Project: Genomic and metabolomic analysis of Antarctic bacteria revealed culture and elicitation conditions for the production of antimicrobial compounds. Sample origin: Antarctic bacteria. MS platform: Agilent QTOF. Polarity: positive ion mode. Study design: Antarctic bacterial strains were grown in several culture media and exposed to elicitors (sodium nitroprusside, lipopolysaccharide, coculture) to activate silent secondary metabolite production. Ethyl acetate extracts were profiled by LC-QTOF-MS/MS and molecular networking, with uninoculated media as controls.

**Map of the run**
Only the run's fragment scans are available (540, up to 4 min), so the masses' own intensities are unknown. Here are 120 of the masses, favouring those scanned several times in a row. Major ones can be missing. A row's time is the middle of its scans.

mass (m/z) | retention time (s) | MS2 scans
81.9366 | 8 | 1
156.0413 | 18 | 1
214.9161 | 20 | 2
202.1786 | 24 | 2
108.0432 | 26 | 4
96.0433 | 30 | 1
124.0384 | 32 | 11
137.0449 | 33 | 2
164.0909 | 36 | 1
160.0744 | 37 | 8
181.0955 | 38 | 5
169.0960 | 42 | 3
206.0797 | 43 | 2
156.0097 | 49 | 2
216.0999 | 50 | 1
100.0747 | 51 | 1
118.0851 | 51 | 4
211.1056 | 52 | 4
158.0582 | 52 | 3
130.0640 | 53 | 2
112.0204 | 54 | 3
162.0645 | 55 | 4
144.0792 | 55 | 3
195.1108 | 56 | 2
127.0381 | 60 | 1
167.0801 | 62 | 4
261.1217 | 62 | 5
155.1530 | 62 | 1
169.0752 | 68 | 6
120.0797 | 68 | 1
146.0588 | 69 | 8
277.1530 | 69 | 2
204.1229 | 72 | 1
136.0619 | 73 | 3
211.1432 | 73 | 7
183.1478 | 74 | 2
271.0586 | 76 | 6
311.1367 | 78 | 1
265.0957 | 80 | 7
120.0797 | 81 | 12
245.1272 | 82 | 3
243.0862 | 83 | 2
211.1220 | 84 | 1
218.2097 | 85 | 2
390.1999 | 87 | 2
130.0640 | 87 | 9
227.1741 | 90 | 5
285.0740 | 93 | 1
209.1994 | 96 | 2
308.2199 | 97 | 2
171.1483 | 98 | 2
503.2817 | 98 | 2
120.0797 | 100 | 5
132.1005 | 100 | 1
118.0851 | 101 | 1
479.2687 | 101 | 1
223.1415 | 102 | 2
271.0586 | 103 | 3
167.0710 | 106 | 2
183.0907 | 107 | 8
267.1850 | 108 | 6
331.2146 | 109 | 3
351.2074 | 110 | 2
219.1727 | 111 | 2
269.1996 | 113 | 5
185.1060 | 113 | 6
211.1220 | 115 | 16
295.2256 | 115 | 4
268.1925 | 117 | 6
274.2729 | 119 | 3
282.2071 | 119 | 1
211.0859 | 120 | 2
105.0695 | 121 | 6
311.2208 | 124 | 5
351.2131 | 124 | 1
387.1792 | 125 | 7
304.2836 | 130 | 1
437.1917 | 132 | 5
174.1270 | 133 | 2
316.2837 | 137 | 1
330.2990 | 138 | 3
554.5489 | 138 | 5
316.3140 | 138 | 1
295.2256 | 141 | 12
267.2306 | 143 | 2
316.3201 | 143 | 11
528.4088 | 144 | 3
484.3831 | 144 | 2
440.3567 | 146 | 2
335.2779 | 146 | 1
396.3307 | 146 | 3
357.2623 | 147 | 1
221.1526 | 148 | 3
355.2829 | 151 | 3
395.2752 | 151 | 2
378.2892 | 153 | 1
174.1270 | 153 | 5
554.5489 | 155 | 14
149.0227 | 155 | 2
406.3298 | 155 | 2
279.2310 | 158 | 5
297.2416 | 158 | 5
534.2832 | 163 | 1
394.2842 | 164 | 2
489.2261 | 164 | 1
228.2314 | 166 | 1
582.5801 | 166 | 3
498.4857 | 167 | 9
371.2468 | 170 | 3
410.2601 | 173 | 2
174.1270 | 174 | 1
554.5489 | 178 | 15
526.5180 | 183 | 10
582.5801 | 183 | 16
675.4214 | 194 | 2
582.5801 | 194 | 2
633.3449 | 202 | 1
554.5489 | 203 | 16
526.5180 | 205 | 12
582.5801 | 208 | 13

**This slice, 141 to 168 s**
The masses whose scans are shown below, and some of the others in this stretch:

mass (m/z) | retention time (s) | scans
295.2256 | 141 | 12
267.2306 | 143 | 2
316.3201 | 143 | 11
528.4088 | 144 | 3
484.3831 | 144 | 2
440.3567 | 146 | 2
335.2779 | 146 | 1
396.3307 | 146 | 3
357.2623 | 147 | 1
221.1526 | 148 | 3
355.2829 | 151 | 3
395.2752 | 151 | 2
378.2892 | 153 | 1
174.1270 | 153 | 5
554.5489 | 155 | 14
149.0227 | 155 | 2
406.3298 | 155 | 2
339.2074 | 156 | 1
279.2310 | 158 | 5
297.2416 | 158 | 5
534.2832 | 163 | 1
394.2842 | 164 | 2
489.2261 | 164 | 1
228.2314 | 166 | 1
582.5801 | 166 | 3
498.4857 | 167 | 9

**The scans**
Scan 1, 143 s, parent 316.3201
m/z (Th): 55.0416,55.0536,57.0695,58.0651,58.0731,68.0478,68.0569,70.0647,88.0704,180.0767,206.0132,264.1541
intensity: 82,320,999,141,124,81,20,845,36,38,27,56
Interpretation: [M+H]+ of C19H41NO2; a weak lead is 2-[2-hydroxyethyl(pentadecyl)amino]ethanol, CCCCCCCCCCCCCCCN(CCO)CCO or something close to it. Estimated probability 0.56. Likely class: Organonitrogen compounds.
Fragment ions: 70.0647 C4H8N+ | 68.0478 C4H6N+ | 58.0651 C3H8N+ | 57.0695 C4H9+ | 55.0536 C4H7+

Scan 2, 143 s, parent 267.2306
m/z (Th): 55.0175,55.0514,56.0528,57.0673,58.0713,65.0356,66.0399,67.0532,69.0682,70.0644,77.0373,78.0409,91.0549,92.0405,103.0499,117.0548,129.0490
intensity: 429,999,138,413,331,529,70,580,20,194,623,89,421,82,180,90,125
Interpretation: Low-mass fragments fit 55.0175 C3H3O+. Formula: undetermined. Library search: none.

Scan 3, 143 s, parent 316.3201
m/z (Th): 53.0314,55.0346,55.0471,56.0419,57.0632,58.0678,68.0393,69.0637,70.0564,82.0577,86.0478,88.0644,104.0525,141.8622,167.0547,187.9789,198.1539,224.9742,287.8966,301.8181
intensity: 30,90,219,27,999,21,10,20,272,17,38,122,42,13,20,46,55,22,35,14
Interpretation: Ion formula C19H42NO2+; adduct and structure open. A better scan would help confirm this. Some main peaks are unassigned, so the spectrum may be mixed.

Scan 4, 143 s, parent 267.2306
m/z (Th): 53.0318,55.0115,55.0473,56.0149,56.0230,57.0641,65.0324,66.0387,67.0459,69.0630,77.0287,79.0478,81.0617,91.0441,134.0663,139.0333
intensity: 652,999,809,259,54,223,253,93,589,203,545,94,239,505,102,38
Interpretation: Ion formula probably C17H31O2+. Another ion of the same compound would help confirm this. Some main peaks are unassigned, so the spectrum may be mixed.

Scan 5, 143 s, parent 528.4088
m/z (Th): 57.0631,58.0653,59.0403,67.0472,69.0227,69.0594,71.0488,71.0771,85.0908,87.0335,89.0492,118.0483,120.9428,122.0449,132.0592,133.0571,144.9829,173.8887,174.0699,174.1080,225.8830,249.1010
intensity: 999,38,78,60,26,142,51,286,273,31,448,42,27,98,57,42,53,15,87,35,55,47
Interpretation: Ion formula probably C26H58NO9+. A better scan would help confirm this. Some main peaks are unassigned, so the spectrum may be mixed.

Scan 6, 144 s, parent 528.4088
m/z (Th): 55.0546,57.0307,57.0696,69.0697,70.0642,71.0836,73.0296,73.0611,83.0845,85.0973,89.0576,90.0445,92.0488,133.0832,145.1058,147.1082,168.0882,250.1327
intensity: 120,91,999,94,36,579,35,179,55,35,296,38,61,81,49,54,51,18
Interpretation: [M+NH4]+ of C26H54O9; a weak lead is CCCCCCCCCCOCCOCCOCCOCCOCCOCCOCCOCCO or something close to it. A better scan would help confirm this. Estimated probability 0.62.
Fragment ions: 83.0845 C6H11+ | 69.0697 C5H9+ | 57.0696 C4H9+ | 55.0546 C4H7+

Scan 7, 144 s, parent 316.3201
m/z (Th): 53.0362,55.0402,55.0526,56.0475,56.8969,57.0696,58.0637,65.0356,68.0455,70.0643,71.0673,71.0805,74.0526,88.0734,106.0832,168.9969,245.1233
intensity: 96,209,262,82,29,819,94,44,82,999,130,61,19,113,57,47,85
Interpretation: [M+H]+ of C19H41NO2; a weak lead is 2-[2-hydroxyethyl(pentadecyl)amino]ethanol, CCCCCCCCCCCCCCCN(CCO)CCO or something close to it. Estimated probability 0.54. Likely class: Organonitrogen compounds.
Fragment ions: 70.0643 C4H8N+ | 58.0637 C3H8N+ | 57.0696 C4H9+ | 55.0526 C4H7+

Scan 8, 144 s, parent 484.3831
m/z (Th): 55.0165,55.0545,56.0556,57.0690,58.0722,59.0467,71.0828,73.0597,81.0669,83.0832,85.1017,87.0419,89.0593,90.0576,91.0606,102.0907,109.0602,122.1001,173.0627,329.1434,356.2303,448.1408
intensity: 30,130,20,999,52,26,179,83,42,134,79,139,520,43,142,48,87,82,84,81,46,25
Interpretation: [M+NH4]+ of C24H50O8; a weak lead is CCCCCCCCCCOCCOCCOCCOCCOCCOCCOCCO or something close to it. Estimated probability 0.54. Likely class: Organooxygen compounds. A better scan would help confirm this.
Fragment ions: 356.2303 C15H34NO8+ (loss of C9H20) | 89.0593 C4H9O2+ | 85.1017 C6H13+ | 57.0690 C4H9+ | 55.0545 C4H7+

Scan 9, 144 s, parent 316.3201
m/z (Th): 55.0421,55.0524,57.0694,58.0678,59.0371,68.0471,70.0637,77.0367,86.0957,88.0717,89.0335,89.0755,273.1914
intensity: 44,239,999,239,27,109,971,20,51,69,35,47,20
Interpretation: [M+H]+ of C19H41NO2; a weak lead is 2-[2-hydroxyethyl(pentadecyl)amino]ethanol, CCCCCCCCCCCCCCCN(CCO)CCO or something close to it. Estimated probability 0.56.
Fragment ions: 86.0957 C5H12N+ | 70.0637 C4H8N+ | 57.0694 C4H9+ | 55.0524 C4H7+

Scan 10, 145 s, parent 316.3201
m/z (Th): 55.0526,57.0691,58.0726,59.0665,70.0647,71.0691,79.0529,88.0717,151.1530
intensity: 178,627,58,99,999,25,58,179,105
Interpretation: [M+H]+ of C19H41NO2; a weak lead is 2-[2-hydroxyethyl(pentadecyl)amino]ethanol, CCCCCCCCCCCCCCCN(CCO)CCO or something close to it. Estimated probability 0.54. Likely class: Organonitrogen compounds.
Fragment ions: 79.0529 C6H7+ | 70.0647 C4H8N+ | 57.0691 C4H9+ | 55.0526 C4H7+

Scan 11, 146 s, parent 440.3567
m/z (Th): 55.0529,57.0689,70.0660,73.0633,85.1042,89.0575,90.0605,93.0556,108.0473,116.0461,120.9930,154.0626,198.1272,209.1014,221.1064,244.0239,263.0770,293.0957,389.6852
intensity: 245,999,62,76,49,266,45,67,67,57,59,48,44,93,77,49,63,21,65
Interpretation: C22H50NO7+; most likely C22H46O7 as [M+NH4]+. No structure assigned. Estimated probability 0.79. Likely class: Organooxygen compounds.
Candidates for C22H46O7 [M+NH4]+, with the chance of each: CCCCCCCCCCOCCOCCOCCOCCOCCOCCO (0.50) | not listed (0.50)
Fragment ions: 209.1014 C8H17O6+ | 93.0556 C3H9O3+ | 73.0633 C4H9O+ | 57.0689 C4H9+ | 55.0529 C4H7+

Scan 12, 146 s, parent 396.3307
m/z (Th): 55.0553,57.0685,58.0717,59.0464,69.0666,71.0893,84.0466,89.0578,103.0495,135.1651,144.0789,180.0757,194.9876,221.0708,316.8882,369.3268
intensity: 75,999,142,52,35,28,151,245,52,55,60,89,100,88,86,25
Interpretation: C20H46NO6+; most likely C20H42O6 as [M+NH4]+. No structure assigned. A better scan would help confirm this. Estimated probability 0.71.
Candidates for C20H42O6 [M+NH4]+, with the chance of each: 2-[2-[2-[2-(2-decoxyethoxy)ethoxy]ethoxy]ethoxy]ethanol, CCCCCCCCCCOCCOCCOCCOCCOCCO (0.27) | 2-[2-[12-[2-(2-hydroxyethoxy)ethoxy]dodecoxy]ethoxy]ethanol, OCCOCCOCCCCCCCCCCCCOCCOCCO (0.06) | not listed (0.67)
Fragment ions: 89.0578 C4H9O2+ | 57.0685 C4H9+ | 55.0553 C4H7+

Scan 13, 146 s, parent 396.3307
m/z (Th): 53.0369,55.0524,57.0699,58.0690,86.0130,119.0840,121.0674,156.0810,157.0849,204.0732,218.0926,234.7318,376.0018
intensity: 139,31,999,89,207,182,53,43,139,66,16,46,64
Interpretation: C20H46NO6+; most likely C20H42O6 as [M+NH4]+. No structure assigned. A better scan would help confirm this. Estimated probability 0.71.
Candidates for C20H42O6 [M+NH4]+, with the chance of each: 2-[2-[2-[2-(2-decoxyethoxy)ethoxy]ethoxy]ethoxy]ethanol, CCCCCCCCCCOCCOCCOCCOCCOCCO (0.27) | 2-[2-[12-[2-(2-hydroxyethoxy)ethoxy]dodecoxy]ethoxy]ethanol, OCCOCCOCCCCCCCCCCCCOCCOCCO (0.06) | not listed (0.67)
Fragment ions: 157.0849 C8H13O3+ | 119.0840 C9H11+ | 57.0699 C4H9+ | 53.0369 C4H5+

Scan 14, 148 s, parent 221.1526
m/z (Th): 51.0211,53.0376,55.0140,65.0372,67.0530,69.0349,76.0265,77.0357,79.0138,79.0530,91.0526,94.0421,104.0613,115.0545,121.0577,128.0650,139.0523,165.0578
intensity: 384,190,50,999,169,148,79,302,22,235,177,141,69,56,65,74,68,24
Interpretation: Ion formula C14H21O2+; adduct and structure open. Estimated probability 0.96.
Fragment ions: 115.0545 C9H7+ | 91.0526 C7H7+ (loss of C7H14O2) | 79.0530 C6H7+ (loss of C8H14O2) | 69.0349 C4H5O+ (loss of C10H16O) | 67.0530 C5H7+ (loss of C9H14O2) | 65.0372 C5H5+ (loss of C9H16O2) | 53.0376 C4H5+ (loss of C10H16O2)

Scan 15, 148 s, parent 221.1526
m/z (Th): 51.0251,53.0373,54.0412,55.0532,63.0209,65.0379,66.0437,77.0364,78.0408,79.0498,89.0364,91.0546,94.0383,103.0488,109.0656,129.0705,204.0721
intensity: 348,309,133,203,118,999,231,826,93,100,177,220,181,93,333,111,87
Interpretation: Ion formula probably C14H21O2+. Some main peaks are unassigned, so the spectrum may be mixed.

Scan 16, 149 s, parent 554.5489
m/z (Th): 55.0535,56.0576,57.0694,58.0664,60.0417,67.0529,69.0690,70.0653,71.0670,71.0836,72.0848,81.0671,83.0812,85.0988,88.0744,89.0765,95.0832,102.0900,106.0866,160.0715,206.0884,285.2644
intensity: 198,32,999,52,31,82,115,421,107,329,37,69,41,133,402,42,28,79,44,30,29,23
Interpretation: Ion formula probably C35H72NO3+. Estimated probability 0.88.
Fragment ions: 69.0690 C5H9+ | 67.0529 C5H7+ | 57.0694 C4H9+ | 55.0535 C4H7+

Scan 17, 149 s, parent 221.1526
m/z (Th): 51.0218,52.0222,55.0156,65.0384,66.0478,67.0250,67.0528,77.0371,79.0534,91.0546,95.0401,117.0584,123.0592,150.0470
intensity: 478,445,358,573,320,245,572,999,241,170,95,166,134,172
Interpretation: C14H21O2+; most likely C14H20O2 as [M+H]+. No structure assigned. Estimated probability 0.72.
Candidates for C14H20O2 [M+H]+, with the chance of each: 13-Tetradecene-1,3-diyne-6,7-diol, C#CC#CCC(O)C(O)CCCCCC=C (0.11) | 6-Tetradecene-1,3-diyne-5,8-diol, C#CC#CC(O)C=CC(O)CCCCCC (0.04) | not listed (0.85)
Fragment ions: 91.0546 C7H7+ (loss of C7H14O2) | 79.0534 C6H7+ (loss of C8H14O2) | 77.0371 C6H5+ (loss of C8H16O2) | 67.0528 C5H7+ (loss of C9H14O2) | 65.0384 C5H5+ (loss of C9H16O2) | 51.0218 C4H3+ (loss of C10H18O2)

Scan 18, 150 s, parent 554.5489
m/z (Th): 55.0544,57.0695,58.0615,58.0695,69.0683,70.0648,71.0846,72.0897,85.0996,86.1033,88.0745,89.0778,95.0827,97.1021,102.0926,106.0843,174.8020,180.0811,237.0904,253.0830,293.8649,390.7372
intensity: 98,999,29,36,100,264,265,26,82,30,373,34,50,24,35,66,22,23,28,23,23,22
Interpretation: Ion formula probably C35H72NO3+. Estimated probability 0.88.
Fragment ions: 85.0996 C6H13+ | 71.0846 C5H11+ | 69.0683 C5H9+ | 57.0695 C4H9+ | 55.0544 C4H7+

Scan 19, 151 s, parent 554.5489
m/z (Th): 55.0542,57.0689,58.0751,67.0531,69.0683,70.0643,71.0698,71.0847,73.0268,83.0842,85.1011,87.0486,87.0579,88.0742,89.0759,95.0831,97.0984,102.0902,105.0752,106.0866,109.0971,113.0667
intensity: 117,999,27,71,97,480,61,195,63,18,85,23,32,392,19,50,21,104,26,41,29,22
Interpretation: Ion formula probably C35H72NO3+. Estimated probability 0.88.
Fragment ions: 85.1011 C6H13+ | 73.0268 C3H5O2+ | 71.0847 C5H11+ | 69.0683 C5H9+ | 67.0531 C5H7+ | 57.0689 C4H9+ | 55.0542 C4H7+

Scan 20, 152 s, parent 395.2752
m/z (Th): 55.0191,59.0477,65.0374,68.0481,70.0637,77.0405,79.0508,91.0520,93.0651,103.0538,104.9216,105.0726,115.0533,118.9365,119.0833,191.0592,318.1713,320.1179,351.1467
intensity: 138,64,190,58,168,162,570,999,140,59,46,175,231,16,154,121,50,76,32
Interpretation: Low-mass fragments fit 70.0637 C4H8N+, 59.0477 C3H7O+, 55.0191 C3H3O+. Formula: undetermined. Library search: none.

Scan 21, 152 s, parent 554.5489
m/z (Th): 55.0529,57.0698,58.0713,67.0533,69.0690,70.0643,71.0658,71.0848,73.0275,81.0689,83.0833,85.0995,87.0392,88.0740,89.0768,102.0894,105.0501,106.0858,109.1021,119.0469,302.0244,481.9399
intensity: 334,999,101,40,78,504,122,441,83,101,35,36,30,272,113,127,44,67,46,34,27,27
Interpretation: Ion formula probably C35H72NO3+. Estimated probability 0.88.
Fragment ions: 109.1021 C8H13+ | 81.0689 C6H9+ | 73.0275 C3H5O2+ | 71.0848 C5H11+ | 69.0690 C5H9+ | 67.0533 C5H7+ | 57.0698 C4H9+ | 55.0529 C4H7+

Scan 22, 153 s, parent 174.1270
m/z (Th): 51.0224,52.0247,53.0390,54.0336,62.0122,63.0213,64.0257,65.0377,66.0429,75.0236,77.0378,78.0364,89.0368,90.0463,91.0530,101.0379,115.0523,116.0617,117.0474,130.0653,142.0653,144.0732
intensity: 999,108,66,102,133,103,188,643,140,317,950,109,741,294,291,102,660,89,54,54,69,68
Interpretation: [M+H]+ of C12H15N; best candidate, uncertain: 2,2,4-Trimethyl-1,2-dihydroquinoline, CC1=CC(C)(C)Nc2ccccc21. Estimated probability 0.55.
Candidates for C12H15N [M+H]+, with the chance of each: 2,2,4-Trimethyl-1,2-dihydroquinoline, CC1=CC(C)(C)Nc2ccccc21 (0.55) | not listed (0.45)
Fragment ions: 130.0653 C9H8N+ (loss of C3H8) | 115.0523 C9H7+ (loss of C3H9N) | 101.0379 C8H5+ (loss of C4H11N) | 91.0530 C7H7+ (loss of C5H9N) | 89.0368 C7H5+ (loss of C5H11N) | 77.0378 C6H5+ (loss of C6H11N) | 65.0377 C5H5+ (loss of C7H11N) | 63.0213 C5H3+ (loss of C7H13N) | 54.0336 C3H4N+ (loss of C9H12) | 53.0390 C4H5+ (loss of C8H11N) | 51.0224 C4H3+ (loss of C8H13N)

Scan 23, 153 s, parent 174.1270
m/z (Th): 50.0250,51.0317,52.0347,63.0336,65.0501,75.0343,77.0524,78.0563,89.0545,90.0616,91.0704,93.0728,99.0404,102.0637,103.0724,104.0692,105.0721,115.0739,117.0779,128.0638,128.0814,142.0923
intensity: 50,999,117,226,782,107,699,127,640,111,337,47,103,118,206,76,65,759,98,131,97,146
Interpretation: Ion formula C12H16N+; adduct and structure open. A better scan would help confirm this. Some main peaks are unassigned, so the spectrum may be mixed.

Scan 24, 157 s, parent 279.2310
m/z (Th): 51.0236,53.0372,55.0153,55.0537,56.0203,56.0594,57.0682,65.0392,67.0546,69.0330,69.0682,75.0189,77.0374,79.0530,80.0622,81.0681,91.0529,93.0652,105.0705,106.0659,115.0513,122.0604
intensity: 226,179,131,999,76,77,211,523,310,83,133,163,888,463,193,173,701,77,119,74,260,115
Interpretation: Ion formula C18H31O2+; adduct and structure open. Estimated probability 1.00.
Fragment ions: 105.0705 C8H9+ (loss of C10H22O2) | 91.0529 C7H7+ (loss of C11H24O2) | 81.0681 C6H9+ (loss of C12H22O2) | 79.0530 C6H7+ | 77.0374 C6H5+ | 69.0682 C5H9+ | 69.0330 C4H5O+ | 67.0546 C5H7+ | 65.0392 C5H5+ | 57.0682 C4H9+ | 55.0537 C4H7+ | 53.0372 C4H5+ | 51.0236 C4H3+

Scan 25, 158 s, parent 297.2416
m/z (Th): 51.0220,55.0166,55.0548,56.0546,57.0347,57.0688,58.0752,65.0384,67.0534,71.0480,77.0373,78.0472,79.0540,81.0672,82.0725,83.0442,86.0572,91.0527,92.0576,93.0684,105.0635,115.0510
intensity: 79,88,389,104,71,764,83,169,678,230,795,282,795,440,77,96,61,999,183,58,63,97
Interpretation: Ion formula C18H33O3+; adduct and structure open. Estimated probability 1.00.
Fragment ions: 93.0684 C7H9+ | 91.0527 C7H7+ | 79.0540 C6H7+ | 77.0373 C6H5+ | 71.0480 C4H7O+ | 67.0534 C5H7+ | 65.0384 C5H5+ | 57.0688 C4H9+ | 57.0347 C3H5O+ | 55.0548 C4H7+ | 55.0166 C3H3O+ | 51.0220 C4H3+

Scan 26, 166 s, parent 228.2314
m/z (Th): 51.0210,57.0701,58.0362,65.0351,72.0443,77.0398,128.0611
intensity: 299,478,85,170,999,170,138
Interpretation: C14H30NO+; most likely C14H29NO as [M+H]+. No structure assigned. Estimated probability 0.92.
Candidates for C14H29NO [M+H]+, with the chance of each: NN-Dimethyllauramide, CCCCCCCCCCCC(=O)N(C)C (0.13) | not listed (0.87)
Fragment ions: 72.0443 C3H6NO+ (loss of C11H24) | 57.0701 C4H9+ (loss of C10H21NO)

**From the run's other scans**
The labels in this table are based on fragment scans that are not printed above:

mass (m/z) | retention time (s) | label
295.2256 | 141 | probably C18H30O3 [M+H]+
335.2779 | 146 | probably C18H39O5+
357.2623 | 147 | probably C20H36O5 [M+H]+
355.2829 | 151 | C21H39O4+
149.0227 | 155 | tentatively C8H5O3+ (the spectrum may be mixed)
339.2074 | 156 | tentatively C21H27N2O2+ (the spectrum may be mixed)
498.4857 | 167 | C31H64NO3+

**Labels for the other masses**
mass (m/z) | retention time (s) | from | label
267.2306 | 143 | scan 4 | tentatively C17H31O2+ (the spectrum may be mixed)
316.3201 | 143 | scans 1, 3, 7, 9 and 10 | tentatively 2-[2-hydroxyethyl(pentadecyl)amino]ethanol or an isomer, C19H41NO2 [M+H]+, usually a lab contaminant
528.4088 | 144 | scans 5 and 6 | tentatively CCCCCCCCCCOCCOCCOCCOCCOCCOCCOCCOCCO or an isomer, C26H54O9 [M+NH4]+, usually a lab contaminant
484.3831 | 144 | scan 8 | tentatively CCCCCCCCCCOCCOCCOCCOCCOCCOCCOCCO or an isomer, C24H50O8 [M+NH4]+, usually a lab contaminant
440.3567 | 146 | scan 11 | probably C22H46O7 [M+NH4]+
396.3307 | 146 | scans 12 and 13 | probably C20H42O6 [M+NH4]+
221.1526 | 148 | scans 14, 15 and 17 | probably C14H20O2 [M+H]+
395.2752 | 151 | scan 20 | unlabelled
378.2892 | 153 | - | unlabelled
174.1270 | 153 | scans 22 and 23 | tentatively 2,2,4-Trimethyl-1,2-dihydroquinoline, C12H15N [M+H]+, usually a lab contaminant
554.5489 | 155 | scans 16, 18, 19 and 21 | tentatively C35H72NO3+
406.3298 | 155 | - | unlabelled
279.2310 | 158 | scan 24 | C18H31O2+
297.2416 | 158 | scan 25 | C18H33O3+
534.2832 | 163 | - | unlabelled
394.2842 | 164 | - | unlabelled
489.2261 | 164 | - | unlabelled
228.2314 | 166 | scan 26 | probably C14H29NO [M+H]+
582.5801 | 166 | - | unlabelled